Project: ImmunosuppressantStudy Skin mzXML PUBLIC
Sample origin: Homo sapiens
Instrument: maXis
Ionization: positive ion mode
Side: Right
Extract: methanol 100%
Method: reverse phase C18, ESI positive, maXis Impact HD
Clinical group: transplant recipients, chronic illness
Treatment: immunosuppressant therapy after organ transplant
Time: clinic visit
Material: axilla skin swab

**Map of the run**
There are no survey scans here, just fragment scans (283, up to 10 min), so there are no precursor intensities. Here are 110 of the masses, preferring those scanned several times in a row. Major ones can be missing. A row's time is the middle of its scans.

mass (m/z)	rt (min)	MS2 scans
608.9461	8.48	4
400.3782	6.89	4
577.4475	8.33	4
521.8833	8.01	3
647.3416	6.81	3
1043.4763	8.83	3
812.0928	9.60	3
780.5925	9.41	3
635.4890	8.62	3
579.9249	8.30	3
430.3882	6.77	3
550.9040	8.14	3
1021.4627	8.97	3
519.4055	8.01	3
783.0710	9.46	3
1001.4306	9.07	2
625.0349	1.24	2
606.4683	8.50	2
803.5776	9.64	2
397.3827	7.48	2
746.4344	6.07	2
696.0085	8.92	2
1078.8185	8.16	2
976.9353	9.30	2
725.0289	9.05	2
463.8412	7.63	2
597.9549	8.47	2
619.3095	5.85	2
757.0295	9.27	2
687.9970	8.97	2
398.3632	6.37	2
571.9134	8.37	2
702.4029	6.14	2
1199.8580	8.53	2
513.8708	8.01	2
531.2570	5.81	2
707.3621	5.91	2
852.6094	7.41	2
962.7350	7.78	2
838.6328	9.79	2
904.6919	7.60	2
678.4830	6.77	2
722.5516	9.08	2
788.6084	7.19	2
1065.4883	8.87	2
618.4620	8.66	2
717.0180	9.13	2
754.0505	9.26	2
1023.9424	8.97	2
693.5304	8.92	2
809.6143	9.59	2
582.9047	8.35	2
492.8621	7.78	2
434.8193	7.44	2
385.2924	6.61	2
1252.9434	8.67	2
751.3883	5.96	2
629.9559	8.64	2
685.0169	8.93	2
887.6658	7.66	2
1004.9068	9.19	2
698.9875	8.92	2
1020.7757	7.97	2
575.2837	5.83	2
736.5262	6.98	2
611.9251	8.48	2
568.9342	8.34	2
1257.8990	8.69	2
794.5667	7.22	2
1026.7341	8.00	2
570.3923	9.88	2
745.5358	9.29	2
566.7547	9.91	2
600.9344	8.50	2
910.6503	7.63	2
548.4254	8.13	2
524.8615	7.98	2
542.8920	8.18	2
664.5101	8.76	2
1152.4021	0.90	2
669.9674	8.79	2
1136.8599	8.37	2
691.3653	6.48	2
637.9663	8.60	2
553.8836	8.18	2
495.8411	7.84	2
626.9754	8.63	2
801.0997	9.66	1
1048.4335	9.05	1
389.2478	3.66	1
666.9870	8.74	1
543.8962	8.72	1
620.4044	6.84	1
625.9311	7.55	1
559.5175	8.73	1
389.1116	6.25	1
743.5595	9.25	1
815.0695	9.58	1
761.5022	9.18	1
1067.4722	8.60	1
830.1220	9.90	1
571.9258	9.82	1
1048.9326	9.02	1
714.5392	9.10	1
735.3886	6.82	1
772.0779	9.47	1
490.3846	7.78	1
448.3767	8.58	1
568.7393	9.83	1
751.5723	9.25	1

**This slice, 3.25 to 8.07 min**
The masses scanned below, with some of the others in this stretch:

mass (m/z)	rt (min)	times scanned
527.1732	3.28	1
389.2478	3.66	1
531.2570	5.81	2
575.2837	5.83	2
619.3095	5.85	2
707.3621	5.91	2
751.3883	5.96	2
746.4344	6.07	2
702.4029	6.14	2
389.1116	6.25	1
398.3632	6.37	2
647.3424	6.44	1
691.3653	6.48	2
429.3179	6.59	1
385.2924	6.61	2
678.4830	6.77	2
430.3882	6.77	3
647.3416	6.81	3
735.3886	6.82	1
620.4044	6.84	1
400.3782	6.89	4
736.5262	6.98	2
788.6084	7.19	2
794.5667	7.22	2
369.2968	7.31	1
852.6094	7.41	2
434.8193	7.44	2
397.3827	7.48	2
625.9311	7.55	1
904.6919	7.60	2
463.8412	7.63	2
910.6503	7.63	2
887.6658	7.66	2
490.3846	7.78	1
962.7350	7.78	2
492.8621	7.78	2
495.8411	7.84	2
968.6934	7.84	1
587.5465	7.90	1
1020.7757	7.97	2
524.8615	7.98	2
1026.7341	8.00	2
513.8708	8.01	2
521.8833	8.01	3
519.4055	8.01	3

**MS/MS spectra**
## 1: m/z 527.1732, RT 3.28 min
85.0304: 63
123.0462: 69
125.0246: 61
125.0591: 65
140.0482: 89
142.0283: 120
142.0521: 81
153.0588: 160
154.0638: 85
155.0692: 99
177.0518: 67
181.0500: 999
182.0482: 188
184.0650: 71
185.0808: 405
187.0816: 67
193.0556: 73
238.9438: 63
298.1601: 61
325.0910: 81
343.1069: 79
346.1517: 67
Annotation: Tentatively COc1cc(C(=O)OCC2OC(Oc3cc(OC)c(OC)c(OC)c3)C(O)C(O)C2O)cc(OC)c1O or a related isomer (C24H30O13, [M+H]+). A better scan would help confirm this. (p = 0.50).
Candidates for C24H30O13 [M+H]+, with the chance of each: COc1cc(C(=O)OCC2OC(Oc3cc(OC)c(OC)c(OC)c3)C(O)C(O)C2O)cc(OC)c1O 0.19; COc1cc(OC)c(OC2OC(COC(=O)c3cc(OC)c(O)c(OC)c3)C(O)C(O)C2O)c(OC)c1 (in silico) 0.04; COc1cc(C(=O)OCC2OC(Oc3c(OC)cc(CO)cc3OC)C(O)C(O)C2O)cc(OC)c1O (in silico) 0.04; none of these 0.73
Peak formulas, by exact mass: 125.0591 = C7H9O2+; 181.0500 = C9H9O4+; 185.0808 = C9H13O4+; 325.0910 = C15H17O8+

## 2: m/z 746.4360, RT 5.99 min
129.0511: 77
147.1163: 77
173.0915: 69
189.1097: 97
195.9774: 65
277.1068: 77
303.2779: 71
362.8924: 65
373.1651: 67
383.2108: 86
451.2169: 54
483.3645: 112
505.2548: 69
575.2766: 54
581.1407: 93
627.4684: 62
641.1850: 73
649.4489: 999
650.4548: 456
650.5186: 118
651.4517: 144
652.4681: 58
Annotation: Fragments with one fitting formula: 173.0915 C7H13N2O3+, 147.1163 C11H15+.

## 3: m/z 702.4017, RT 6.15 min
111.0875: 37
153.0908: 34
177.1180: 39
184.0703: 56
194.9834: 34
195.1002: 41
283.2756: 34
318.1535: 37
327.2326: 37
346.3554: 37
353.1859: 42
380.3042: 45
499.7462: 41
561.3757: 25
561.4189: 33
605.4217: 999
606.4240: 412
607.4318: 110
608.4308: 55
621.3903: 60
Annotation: Unassigned.

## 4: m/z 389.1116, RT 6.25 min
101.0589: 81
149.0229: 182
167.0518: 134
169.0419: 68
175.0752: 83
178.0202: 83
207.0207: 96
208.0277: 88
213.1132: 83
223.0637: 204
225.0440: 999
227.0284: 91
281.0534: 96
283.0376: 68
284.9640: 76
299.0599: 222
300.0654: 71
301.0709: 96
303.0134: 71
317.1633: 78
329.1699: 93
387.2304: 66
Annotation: Reads as siloxane background ion. (p = 0.57)

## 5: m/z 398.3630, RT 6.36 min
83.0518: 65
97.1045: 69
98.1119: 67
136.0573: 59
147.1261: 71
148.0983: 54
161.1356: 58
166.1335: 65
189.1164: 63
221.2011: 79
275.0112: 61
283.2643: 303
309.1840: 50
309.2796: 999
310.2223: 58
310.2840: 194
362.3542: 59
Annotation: Tentative composition C24H48NO3+. (p = 0.75).
Peak formulas, by exact mass: 283.2643 = C18H35O2+; 309.2796 = C20H37O2+

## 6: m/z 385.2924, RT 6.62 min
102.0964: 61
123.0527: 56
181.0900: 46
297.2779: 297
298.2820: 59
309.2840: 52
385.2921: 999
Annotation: Likely 3,6,9,12-Tetraoxatetracosan-1-ol, CCCCCCCCCCCCOCCOCCOCCOCCO or a close isomer (C20H42O5, [M+Na]+). (p = 0.73). Likely class: Organooxygen compounds. Another ion of the same compound would help confirm this.
Peak formulas, by exact mass: 297.2779 = C19H37O2+; 385.2921 = precursor

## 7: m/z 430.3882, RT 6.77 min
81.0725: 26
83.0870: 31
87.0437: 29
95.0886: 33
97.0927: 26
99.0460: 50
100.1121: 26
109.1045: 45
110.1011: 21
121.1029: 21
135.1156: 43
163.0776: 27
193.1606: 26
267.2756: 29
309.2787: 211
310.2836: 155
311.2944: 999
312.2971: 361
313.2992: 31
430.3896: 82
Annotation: Tentatively bis(2-hydroxyethyl)-methyl-(2-octadecanoyloxyethyl)azanium, CCCCCCCCCCCCCCCCCC(=O)OCC[N+](C)(CCO)CCO or a related isomer (C25H52NO4, [M]+). A better scan would help confirm this. (p = 0.53).
Peak formulas, by exact mass: 311.2944 = C20H39O2+; 430.3896 = precursor

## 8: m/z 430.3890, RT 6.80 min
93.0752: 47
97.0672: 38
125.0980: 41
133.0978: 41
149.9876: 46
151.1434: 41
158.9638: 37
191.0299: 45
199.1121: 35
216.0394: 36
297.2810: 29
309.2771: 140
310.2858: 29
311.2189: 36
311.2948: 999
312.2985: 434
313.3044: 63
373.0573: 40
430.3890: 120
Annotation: Tentative composition C25H52NO4+. A better scan would help confirm this. (p = 0.75).
Peak formulas, by exact mass: 311.2948 = C20H39O2+; 430.3890 = precursor

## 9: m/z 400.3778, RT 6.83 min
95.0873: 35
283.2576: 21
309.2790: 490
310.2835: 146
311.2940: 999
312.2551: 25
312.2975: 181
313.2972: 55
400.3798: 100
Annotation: Tentative composition C24H50NO3+. A better scan would help confirm this. (p = 0.69).
Peak formulas, by exact mass: 311.2940 = C20H39O2+; 400.3798 = precursor

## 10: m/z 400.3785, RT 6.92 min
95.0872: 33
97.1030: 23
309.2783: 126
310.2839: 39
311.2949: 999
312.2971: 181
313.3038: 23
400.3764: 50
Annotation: Tentative composition C24H50NO3+. A better scan would help confirm this. (p = 0.70).
Peak formulas, by exact mass: 311.2949 = C20H39O2+; 400.3764 = precursor

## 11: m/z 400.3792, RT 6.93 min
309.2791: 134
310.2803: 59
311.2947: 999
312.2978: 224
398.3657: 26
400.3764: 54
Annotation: Tentative composition C24H50NO3+. A better scan would help confirm this. (p = 0.84).
Candidates for C24H50NO3 [M]+, with the chance of each: 2-hydroxyethyl-dimethyl-(2-octadecanoyloxyethyl)azanium, CCCCCCCCCCCCCCCCCC(=O)OCC[N+](C)(C)CCO 0.33; none of these 0.67
Peak formulas, by exact mass: 311.2947 = C20H39O2+; 400.3764 = precursor

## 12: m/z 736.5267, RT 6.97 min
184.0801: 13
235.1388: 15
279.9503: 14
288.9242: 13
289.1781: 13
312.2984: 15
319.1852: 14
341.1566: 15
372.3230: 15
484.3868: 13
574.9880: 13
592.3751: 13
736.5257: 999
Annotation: Tentative composition C42H75NO7P+. A better scan would help confirm this.

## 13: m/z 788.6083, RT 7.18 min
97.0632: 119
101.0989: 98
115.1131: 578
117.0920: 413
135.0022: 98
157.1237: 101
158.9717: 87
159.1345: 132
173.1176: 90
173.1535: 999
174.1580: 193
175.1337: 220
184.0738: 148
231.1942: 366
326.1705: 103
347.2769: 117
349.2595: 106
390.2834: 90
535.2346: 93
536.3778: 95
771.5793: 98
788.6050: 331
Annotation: Tentative composition C40H86NO13+. (p = 0.55).
Peak formulas, by exact mass: 117.0920 = C6H13O2+; 173.1176 = C9H17O3+; 175.1337 = C9H19O3+; 231.1942 = C13H27O3+; 326.1705 = C17H26O6+•; 349.2595 = C18H37O6+; 390.2834 = C20H40NO6+; 771.5793 = C40H83O13+; 788.6050 = precursor

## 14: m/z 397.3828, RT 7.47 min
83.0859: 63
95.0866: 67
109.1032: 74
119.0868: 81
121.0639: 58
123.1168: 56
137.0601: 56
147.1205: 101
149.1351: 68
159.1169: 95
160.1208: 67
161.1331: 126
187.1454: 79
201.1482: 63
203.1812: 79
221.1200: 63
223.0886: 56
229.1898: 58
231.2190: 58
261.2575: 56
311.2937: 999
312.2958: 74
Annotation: Tentative composition C29H49+. A better scan would help confirm this. Some main peaks are unassigned, so the spectrum may be mixed.

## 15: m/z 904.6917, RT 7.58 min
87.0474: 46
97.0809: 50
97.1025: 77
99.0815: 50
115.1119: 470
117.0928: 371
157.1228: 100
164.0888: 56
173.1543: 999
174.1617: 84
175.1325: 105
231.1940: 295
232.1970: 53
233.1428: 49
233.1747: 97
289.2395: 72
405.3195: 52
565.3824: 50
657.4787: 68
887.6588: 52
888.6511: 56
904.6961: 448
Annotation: Tentative composition C46H98NO15+. (p = 0.66).
Candidates for C46H94O15 [M+NH4]+, with the chance of each: CCCCOCC(C)OCC(C)OCC(C)OCC(C)OCC(C)OCC(C)OCC(C)OCC(C)OCC(C)OCC(C)OCC(C)OCC(C)OCC(C)OCC(C)O 0.43; CCCCOC(C)COC(C)COC(C)COC(C)COC(C)COC(C)COC(C)COC(C)COC(C)COC(C)COC(C)COC(C)COC(C)COC(C)CO 0.09; none of these 0.48
Peak formulas, by exact mass: 99.0815 = C6H11O+; 115.1119 = C7H15O+; 157.1228 = C9H17O2+; 175.1325 = C9H19O3+; 233.1747 = C12H25O4+; 405.3195 = C22H45O6+; 657.4787 = C33H69O12+; 904.6961 = precursor

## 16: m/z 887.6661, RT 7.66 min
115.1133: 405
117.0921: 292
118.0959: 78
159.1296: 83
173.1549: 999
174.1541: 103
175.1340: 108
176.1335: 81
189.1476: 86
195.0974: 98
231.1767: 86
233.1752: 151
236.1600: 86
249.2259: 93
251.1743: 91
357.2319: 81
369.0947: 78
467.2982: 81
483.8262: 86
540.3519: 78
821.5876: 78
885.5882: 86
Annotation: Tentative composition C46H95O15+. A better scan would help confirm this.

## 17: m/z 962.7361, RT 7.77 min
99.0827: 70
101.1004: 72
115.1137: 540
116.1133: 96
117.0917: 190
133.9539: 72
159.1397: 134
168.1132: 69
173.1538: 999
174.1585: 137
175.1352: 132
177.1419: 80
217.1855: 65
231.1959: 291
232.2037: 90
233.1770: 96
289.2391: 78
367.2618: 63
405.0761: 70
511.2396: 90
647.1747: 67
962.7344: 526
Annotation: Tentative composition C49H104NO16+. (p = 0.50).
Candidates for C49H100O16 [M+NH4]+, with the chance of each: CCCCOCC(C)OCC(C)OCC(C)OCC(C)OCC(C)OCC(C)OCC(C)OCC(C)OCC(C)OCC(C)OCC(C)OCC(C)OCC(C)OCC(C)OCC(C)O (in silico) 0.13; none of these 0.87
Peak formulas, by exact mass: 117.0917 = C6H13O2+; 175.1352 = C12H17N+•; 231.1959 = C13H27O3+; 289.2391 = C16H33O4+; 367.2618 = C25H35O2+; 962.7344 = precursor

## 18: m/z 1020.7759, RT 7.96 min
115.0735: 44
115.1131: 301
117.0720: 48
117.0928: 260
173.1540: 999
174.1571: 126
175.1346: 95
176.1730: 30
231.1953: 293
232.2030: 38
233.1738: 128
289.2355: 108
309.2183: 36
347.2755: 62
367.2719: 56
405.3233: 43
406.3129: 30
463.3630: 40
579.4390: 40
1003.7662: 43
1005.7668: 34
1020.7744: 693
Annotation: Tentative composition C52H110NO17+. (p = 0.64).
Candidates for C52H106O17 [M+NH4]+, with the chance of each: CCCCOCC(C)OCC(C)OCC(C)OCC(C)OCC(C)OCC(C)OCC(C)OCC(C)OCC(C)OCC(C)OCC(C)OCC(C)OCC(C)OCC(C)OCC(C)OCC(C)O 0.48; none of these 0.52
Peak formulas, by exact mass: 231.1953 = C13H27O3+; 233.1738 = C12H25O4+; 347.2755 = C26H35+; 1020.7744 = precursor

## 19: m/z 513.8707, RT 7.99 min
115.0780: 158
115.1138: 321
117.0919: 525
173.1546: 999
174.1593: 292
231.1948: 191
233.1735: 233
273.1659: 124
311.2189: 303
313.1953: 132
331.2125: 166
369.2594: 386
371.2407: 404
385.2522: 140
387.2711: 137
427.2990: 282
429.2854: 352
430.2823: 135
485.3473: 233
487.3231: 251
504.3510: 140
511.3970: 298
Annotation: Fragments with one fitting formula: 117.0919 C6H13O2+.

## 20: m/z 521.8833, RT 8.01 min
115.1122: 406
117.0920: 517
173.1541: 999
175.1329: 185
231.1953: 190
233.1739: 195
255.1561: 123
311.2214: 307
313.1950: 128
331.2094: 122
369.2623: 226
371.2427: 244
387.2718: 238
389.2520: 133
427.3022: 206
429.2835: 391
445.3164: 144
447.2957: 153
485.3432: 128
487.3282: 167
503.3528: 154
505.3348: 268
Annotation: Fragments with one fitting formula: 117.0920 C6H13O2+, 115.1122 C7H15O+.

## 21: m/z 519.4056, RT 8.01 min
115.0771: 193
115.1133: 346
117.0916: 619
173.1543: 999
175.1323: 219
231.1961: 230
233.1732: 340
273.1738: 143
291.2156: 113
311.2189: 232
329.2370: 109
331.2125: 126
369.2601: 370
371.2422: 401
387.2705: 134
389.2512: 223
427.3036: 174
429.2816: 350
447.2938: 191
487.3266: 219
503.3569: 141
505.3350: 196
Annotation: Tentative composition C32H55O5+. A better scan would help confirm this. Some main peaks are unassigned, so the spectrum may be mixed.

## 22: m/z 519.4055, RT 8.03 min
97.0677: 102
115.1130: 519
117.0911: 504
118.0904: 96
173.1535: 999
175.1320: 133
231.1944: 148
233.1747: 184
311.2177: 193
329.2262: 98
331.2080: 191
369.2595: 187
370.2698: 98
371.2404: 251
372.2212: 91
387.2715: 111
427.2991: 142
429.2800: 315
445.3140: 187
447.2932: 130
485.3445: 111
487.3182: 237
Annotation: Tentative composition C32H55O5+. A better scan would help confirm this.

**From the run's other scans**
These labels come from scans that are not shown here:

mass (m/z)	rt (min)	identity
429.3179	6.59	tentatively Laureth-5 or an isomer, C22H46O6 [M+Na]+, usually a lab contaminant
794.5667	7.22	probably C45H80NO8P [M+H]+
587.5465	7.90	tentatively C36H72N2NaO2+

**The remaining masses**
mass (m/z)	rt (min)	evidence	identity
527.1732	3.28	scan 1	tentatively COc1cc(C(=O)OCC2OC(Oc3cc(OC)c(OC)c(OC)c3)C(O)C(O)C2O)cc(OC)c1O or an isomer, C24H30O13 [M+H]+
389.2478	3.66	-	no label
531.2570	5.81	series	probably a PEG-type polymer or detergent, in a series with steps of C2H4O
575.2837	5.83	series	probably a PEG-type polymer or detergent, in a series with steps of C2H4O
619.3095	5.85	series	probably a PEG-type polymer or detergent, in a series with steps of C2H4O
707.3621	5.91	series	probably a PEG-type polymer or detergent, in a series with steps of C2H4O
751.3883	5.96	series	probably a PEG-type polymer or detergent, in a series with steps of C2H4O
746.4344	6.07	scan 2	no label
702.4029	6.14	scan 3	no label
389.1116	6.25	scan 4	probably a siloxane background ion
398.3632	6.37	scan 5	tentatively C24H48NO3+
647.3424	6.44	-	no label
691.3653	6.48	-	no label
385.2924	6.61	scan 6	likely 3,6,9,12-Tetraoxatetracosan-1-ol or an isomer, C20H42O5 [M+Na]+, usually a lab contaminant
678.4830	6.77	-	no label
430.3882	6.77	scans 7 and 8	tentatively bis(2-hydroxyethyl)-methyl-(2-octadecanoyloxyethyl)azanium or an isomer, C25H52NO4 [M]+, usually a lab contaminant
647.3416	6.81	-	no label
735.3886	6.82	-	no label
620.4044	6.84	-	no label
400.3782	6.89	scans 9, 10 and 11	tentatively C24H50NO3+
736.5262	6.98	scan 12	tentatively C42H75NO7P+
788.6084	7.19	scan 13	tentatively C40H86NO13+
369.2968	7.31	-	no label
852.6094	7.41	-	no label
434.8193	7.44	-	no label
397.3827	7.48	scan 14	tentatively C29H49+ (the spectrum may be mixed)
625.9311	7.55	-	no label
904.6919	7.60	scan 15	tentatively C46H98NO15+
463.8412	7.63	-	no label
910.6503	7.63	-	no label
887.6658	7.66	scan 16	tentatively C46H95O15+
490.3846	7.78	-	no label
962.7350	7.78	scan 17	tentatively C49H104NO16+
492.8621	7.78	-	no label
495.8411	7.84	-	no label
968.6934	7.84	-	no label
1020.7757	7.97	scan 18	tentatively C52H110NO17+
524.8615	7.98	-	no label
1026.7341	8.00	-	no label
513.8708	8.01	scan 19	no label
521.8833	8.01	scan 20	no label
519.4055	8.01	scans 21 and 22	tentatively C32H55O5+ (the spectrum may be mixed)